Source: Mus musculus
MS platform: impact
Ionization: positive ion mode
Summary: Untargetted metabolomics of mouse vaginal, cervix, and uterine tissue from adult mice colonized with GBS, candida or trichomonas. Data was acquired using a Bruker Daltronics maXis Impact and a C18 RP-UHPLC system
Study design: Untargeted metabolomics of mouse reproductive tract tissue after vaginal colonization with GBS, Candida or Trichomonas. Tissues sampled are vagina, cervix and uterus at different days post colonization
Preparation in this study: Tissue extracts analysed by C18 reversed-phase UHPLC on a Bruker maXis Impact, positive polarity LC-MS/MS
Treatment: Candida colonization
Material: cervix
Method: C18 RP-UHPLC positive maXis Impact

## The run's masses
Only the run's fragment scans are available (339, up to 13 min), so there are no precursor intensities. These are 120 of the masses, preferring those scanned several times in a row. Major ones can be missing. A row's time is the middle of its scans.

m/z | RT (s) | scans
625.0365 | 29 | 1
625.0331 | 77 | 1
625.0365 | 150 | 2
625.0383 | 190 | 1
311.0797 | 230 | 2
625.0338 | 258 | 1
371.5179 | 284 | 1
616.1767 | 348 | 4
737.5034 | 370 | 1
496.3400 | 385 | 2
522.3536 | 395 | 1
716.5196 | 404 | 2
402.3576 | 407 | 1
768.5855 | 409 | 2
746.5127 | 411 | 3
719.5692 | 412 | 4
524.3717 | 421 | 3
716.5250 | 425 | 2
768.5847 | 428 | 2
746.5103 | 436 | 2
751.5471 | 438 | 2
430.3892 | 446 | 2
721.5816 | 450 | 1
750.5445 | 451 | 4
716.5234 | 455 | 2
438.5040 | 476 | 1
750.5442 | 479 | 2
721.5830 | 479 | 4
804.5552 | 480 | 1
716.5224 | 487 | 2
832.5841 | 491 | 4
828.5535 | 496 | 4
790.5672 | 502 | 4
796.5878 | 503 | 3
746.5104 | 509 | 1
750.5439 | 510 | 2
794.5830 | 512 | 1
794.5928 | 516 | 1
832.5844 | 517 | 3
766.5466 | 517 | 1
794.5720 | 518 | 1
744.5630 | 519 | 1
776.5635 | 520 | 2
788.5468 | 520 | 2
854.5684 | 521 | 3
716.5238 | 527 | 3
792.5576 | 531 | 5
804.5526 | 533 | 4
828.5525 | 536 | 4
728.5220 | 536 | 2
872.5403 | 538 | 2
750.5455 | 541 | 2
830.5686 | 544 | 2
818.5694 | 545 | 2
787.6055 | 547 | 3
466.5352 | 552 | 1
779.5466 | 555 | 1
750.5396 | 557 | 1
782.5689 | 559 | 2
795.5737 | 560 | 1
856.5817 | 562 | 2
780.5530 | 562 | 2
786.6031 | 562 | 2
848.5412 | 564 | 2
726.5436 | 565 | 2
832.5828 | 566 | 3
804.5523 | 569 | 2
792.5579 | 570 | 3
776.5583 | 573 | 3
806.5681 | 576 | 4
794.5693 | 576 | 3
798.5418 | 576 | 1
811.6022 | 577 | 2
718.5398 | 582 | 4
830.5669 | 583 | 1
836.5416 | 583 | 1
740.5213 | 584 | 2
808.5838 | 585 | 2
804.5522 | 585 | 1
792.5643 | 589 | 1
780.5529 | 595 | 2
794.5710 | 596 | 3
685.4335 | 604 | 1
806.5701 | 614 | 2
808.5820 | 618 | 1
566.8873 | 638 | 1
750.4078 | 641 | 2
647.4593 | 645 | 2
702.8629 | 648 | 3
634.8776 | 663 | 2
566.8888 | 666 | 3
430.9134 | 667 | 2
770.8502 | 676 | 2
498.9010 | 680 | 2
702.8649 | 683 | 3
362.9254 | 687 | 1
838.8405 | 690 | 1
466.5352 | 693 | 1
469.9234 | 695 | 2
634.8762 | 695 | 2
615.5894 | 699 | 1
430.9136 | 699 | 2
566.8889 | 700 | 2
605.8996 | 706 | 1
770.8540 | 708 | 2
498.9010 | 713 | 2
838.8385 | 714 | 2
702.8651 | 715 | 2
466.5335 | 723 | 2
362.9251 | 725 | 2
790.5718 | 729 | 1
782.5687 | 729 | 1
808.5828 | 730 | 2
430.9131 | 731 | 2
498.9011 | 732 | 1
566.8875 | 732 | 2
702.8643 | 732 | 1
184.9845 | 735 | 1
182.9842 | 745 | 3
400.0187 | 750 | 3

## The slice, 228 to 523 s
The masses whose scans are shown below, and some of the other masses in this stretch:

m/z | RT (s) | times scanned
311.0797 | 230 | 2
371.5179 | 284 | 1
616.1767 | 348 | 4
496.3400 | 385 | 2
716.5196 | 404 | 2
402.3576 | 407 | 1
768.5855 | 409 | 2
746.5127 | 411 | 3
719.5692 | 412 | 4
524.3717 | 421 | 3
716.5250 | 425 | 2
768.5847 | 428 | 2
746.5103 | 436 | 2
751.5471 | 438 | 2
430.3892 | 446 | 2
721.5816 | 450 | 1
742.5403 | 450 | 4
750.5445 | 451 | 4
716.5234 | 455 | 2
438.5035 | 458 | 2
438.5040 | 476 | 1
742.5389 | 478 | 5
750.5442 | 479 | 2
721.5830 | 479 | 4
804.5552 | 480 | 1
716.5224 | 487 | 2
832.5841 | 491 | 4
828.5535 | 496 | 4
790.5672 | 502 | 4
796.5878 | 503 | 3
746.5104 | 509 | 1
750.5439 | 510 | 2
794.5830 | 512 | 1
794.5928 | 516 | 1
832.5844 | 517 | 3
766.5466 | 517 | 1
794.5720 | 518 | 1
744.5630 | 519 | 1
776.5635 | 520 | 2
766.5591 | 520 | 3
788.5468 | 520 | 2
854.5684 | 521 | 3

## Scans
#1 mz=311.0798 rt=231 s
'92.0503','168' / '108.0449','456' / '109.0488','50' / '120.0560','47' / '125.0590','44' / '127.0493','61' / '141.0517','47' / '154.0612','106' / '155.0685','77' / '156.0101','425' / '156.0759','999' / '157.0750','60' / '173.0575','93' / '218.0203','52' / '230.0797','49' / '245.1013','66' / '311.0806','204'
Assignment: [M+H]+ of C12H14N4O4S, probably Sulfadimethoxine, COc1cc(NS(=O)(=O)c2ccc(N)cc2)nc(OC)n1.
Ranked candidates for C12H14N4O4S [M+H]+: Sulfadimethoxine, COc1cc(NS(=O)(=O)c2ccc(N)cc2)nc(OC)n1 (0.78); sulphamoprine, COc1cc(OC)nc(NS(=O)(=O)c2ccc(N)cc2)n1 (0.09); Sulfadoxine, COc1ncnc(NS(=O)(=O)c2ccc(N)cc2)c1OC (0.05); none of these (0.08)
Assigned peaks: 92.0503 C6H6N+ (*c1ccc(N)cc1); 108.0449 C6H6NO+; 120.0560 C6H6N3+ (loss of C6H9NO4S); 125.0590 C7H9O2+ (loss of C5H6N4O2S); 127.0493 C5H7N2O2+ (loss of C7H8N2O2S); 154.0612 C6H8N3O2+ (*Nc1cc(OC)nc(OC)n1); 156.0101 C4H4N4OS+•; 156.0759 C6H10N3O2+ (*Nc1cc(OC)nc(OC)n1); 311.0806 C12H15N4O4S+ precursor

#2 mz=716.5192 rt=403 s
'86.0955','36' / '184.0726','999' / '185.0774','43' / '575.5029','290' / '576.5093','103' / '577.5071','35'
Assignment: Composition C39H75NO8P+; not identified further.
Assigned peaks: 575.5029 C37H67O4+ (loss of C2H8NO4P); 576.5093 C33H71NO4P+ (loss of C6H4O4)

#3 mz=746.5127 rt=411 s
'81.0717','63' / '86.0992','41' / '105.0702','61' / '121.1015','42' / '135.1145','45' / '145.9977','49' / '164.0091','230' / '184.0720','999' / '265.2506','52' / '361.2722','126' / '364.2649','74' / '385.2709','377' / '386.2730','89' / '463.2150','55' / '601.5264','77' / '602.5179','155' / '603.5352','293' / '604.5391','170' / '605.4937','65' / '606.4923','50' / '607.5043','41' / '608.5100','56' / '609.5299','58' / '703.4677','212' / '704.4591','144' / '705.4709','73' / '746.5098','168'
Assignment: Best ion formula, uncertain: C41H74NNaO7P+.
Assigned peaks: 105.0702 C8H9+; 121.1015 C9H13+; 145.9977 C2H6NNaO3P+; 164.0091 C2H8NNaO4P+; 265.2506 C16H34NaO+; 364.2649 C25H34NO+; 602.5179 C38H68NO4+ (loss of C3H6NaO3P); 606.4923 C40H64NO3+; 703.4677 C39H69NaO7P+ (loss of C2H5N); 704.4591 C38H68NNaO7P+ (loss of C3H6); 746.5098 C41H74NNaO7P+ precursor

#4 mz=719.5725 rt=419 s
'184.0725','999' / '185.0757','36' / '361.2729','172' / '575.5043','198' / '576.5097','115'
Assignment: Ion C39H80N2O7P+, likely [M+H]+ of C39H79N2O7P; structure open.
Assigned peaks: 361.2729 C23H37O3+; 576.5097 C33H71NO4P+ (loss of C6H9NO3)

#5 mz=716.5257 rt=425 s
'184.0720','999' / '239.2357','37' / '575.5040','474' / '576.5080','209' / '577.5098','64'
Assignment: Composition C39H75NO8P+; not identified further.
Assigned peaks: 575.5040 C37H67O4+ (loss of C2H8NO4P)

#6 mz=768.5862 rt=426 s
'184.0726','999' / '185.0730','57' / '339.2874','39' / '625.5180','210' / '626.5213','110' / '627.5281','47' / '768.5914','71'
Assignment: Lipid: PC O-36:4 (C44H82NO7P, [M+H]+).

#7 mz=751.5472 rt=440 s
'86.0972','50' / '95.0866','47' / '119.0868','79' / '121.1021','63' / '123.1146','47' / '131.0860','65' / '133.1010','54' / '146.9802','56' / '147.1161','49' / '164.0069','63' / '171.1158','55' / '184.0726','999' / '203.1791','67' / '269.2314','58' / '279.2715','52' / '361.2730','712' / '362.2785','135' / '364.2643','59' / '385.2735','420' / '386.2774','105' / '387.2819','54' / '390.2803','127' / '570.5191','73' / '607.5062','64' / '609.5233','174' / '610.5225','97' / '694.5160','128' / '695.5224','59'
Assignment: Composition C43H77NO7P+; not identified further. What was isolated is the M+1 isotope of that ion.

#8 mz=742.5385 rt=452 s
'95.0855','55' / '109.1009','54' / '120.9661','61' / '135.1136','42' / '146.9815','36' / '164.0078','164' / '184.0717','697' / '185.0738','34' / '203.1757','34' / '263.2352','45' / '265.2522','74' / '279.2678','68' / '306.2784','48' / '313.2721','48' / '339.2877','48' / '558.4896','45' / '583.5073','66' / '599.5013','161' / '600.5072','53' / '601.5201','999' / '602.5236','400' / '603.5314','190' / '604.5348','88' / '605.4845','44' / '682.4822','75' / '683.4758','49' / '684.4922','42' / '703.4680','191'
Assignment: Composition C41H77NO8P+; not identified further. Likely class: Glycerophospholipids.
Assigned peaks: 95.0855 C7H11+; 109.1009 C8H13+; 265.2522 C18H33O+; 279.2678 C19H35O+; 306.2784 C20H36NO+; 313.2721 C19H37O3+; 339.2877 C21H39O3+; 558.4896 C36H64NO3+ (loss of C5H13O5P); 583.5073 C39H67O3+; 599.5013 C39H67O4+; 601.5201 C39H69O4+ (loss of C2H8NO4P); 682.4822 C38H69NO7P+ (loss of C3H8O)

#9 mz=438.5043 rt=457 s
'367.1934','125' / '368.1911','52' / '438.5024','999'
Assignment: Best ion formula, uncertain: C30H64N+. A better scan would help confirm this.

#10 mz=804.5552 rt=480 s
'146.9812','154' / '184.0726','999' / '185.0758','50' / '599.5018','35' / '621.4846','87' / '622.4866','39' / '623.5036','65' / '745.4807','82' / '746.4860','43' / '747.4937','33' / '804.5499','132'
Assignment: [M+H]+ of PC 38:7, C46H78NO8P.
Assigned peaks: 745.4807 C43H70O8P+ (loss of C3H9N); 804.5499 C46H79NO8P+ precursor

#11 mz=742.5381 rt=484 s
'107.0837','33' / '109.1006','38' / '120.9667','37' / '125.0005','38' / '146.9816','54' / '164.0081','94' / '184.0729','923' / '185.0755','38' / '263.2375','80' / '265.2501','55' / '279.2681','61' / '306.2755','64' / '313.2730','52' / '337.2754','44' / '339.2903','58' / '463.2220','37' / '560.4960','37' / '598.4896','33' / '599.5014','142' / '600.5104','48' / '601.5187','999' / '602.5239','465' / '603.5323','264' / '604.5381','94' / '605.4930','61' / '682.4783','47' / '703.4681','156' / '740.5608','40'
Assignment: Composition C41H77NO8P+; not identified further. Likely class: Glycerophospholipids.
Assigned peaks: 263.2375 C18H31O+; 279.2681 C19H35O+; 313.2730 C19H37O3+; 337.2754 C21H37O3+; 339.2903 C21H39O3+; 599.5014 C39H67O4+; 600.5104 C35H71NO4P+ (loss of C6H6O4); 601.5187 C39H69O4+ (loss of C2H8NO4P); 603.5323 C39H71O4+ (loss of C2H6NO4P); 605.4930 C34H70O6P+ (loss of C7H7NO2); 682.4783 C38H69NO7P+ (loss of C3H8O)

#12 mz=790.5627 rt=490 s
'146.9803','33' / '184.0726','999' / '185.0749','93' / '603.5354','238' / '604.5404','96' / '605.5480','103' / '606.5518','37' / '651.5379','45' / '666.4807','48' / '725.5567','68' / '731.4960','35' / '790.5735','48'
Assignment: Ion C42H81NO10P+, likely [M+H]+ of C42H80NO10P; structure open. A better scan would help confirm this.
Assigned peaks: 603.5354 C39H71O4+ (loss of C3H10NO6P); 605.5480 C39H73O4+ (loss of C3H8NO6P)

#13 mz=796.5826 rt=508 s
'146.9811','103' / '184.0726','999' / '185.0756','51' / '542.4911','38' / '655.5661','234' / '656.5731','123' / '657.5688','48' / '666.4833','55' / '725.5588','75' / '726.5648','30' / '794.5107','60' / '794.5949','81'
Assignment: Composition C45H83NO8P+; not identified further.
Assigned peaks: 655.5661 C43H75O4+ (loss of C2H8NO4P); 656.5731 C39H79NO4P+ (loss of C6H4O4); 666.4833 C38H69NO6P+ (loss of C7H14O2)

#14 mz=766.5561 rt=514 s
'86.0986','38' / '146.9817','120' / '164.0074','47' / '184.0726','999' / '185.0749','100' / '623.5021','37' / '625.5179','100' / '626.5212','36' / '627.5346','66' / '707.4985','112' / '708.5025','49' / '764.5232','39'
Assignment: Ion C40H81NO10P+, likely [M+H]+ of C40H80NO10P; structure open.
Assigned peaks: 625.5179 C34H74O7P+ (loss of C6H7NO3)

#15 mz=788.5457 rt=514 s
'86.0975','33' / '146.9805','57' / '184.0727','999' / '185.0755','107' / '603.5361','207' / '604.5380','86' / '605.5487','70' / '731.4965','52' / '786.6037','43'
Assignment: Comes out with scan 14, and the two masses fit one molecule, C40H80NO10P, as [M+H]+ there and [M+Na]+ here. From this scan alone: Ion C42H79NO10P+, likely [M+H]+ of C42H78NO10P; structure open.
Assigned peaks: 603.5361 C39H71O4+ (loss of C3H8NO6P); 605.5487 C39H73O4+ (loss of C3H6NO6P)

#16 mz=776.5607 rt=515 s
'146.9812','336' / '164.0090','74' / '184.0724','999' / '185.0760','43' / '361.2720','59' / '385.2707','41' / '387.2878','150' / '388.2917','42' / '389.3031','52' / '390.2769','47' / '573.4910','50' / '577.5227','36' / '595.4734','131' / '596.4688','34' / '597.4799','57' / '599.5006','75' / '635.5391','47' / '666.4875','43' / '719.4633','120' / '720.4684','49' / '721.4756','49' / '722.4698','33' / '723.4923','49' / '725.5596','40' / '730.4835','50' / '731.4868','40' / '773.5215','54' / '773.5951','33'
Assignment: Composition C45H79NO7P+; not identified further.
Assigned peaks: 361.2720 C23H37O3+; 385.2707 C18H42O6P+; 387.2878 C25H39O3+; 389.3031 C25H41O3+; 599.5006 C39H67O4+ (loss of C6H12NO3P); 666.4875 C38H69NO6P+ (loss of C7H10O)

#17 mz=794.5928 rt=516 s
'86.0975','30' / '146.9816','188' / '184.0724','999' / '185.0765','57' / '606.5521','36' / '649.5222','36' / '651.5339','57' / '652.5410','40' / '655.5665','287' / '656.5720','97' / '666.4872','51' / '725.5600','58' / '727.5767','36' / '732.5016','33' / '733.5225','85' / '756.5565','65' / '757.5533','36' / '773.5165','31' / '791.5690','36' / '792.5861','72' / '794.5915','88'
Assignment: Tentatively the lipid PC 34:0;O2 (C42H84NO10P, [M+H]+). A better scan would help confirm this.
Assigned peaks: 651.5339 C36H76O7P+ (loss of C6H9NO3)

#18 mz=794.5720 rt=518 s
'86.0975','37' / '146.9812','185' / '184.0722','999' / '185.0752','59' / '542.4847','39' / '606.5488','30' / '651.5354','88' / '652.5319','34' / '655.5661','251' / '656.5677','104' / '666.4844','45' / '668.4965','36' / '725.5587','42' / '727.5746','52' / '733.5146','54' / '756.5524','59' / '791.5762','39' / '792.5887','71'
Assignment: Composition C45H81NO8P+; not identified further.
Assigned peaks: 655.5661 C43H75O4+ (loss of C2H6NO4P); 666.4844 C38H69NO6P+ (loss of C7H12O2); 733.5146 C43H74O7P+ (loss of C2H7NO); 756.5524 C42H79NO8P+ (loss of C3H2)

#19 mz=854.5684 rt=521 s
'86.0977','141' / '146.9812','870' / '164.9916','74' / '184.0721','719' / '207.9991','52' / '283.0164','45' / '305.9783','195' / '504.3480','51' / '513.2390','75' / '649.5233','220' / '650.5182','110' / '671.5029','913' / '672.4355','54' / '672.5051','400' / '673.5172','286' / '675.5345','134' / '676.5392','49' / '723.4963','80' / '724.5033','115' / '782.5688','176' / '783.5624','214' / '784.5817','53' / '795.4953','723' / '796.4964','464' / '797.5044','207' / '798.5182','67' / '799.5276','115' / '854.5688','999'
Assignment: Ion C48H82NNaO8P+, likely [M+Na]+ of C48H82NO8P; structure open.
Assigned peaks: 86.0977 C5H12N+; 164.9916 C2H7NaO5P+; 207.9991 C3H8NNaO6P+; 513.2390 C27H39NaO6P+; 650.5182 C42H68NO4+; 795.4953 C45H73NaO8P+ (loss of C3H9N); 854.5688 C48H82NNaO8P+ precursor

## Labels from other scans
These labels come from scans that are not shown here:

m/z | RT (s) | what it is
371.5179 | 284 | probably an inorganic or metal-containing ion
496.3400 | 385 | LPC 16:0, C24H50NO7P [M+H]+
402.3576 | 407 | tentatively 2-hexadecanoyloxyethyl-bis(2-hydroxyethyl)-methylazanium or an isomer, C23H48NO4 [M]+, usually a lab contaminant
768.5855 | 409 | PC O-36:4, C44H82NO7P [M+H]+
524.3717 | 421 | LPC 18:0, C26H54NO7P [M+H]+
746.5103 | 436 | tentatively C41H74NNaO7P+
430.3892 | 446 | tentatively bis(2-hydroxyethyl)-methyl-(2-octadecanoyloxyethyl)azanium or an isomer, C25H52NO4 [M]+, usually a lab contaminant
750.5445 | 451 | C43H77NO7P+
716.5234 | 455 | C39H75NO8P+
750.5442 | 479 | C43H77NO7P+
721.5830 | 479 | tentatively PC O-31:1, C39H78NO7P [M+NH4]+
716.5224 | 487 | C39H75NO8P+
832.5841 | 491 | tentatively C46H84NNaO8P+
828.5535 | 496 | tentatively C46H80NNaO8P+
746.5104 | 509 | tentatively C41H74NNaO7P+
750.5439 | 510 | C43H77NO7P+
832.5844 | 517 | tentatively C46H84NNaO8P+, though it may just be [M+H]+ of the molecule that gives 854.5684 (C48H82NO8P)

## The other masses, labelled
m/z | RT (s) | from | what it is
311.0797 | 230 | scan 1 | likely Sulfadimethoxine, C12H14N4O4S [M+H]+, often an added standard
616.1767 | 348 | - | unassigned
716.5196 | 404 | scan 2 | C39H75NO8P+
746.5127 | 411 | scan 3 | tentatively C41H74NNaO7P+
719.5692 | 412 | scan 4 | probably C39H79N2O7P [M+H]+
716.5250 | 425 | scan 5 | C39H75NO8P+
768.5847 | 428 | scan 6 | PC O-36:4, C44H82NO7P [M+H]+
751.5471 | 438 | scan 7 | perhaps an isotope peak of C43H77NO7P+
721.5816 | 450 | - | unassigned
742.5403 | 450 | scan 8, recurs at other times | C41H77NO8P+ (perhaps background, or a peak's tail)
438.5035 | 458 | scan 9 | tentatively C30H64N+
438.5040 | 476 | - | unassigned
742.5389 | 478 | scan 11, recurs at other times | C41H77NO8P+ (perhaps background, or a peak's tail)
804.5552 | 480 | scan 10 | PC 38:7, C46H78NO8P [M+H]+
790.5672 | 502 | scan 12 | probably C42H80NO10P [M+H]+
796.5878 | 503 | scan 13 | C45H83NO8P+
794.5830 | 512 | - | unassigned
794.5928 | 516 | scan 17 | tentatively PC 34:0;O2, C42H84NO10P [M+H]+
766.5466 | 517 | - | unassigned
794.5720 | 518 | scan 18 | C45H81NO8P+
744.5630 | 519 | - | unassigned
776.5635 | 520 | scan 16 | C45H79NO7P+
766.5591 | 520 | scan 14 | probably C40H80NO10P [M+H]+
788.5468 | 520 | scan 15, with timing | probably C42H78NO10P [M+H]+, though it may just be [M+Na]+ of the molecule that gives 766.5591 (C40H80NO10P)
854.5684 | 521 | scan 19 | probably C48H82NO8P [M+Na]+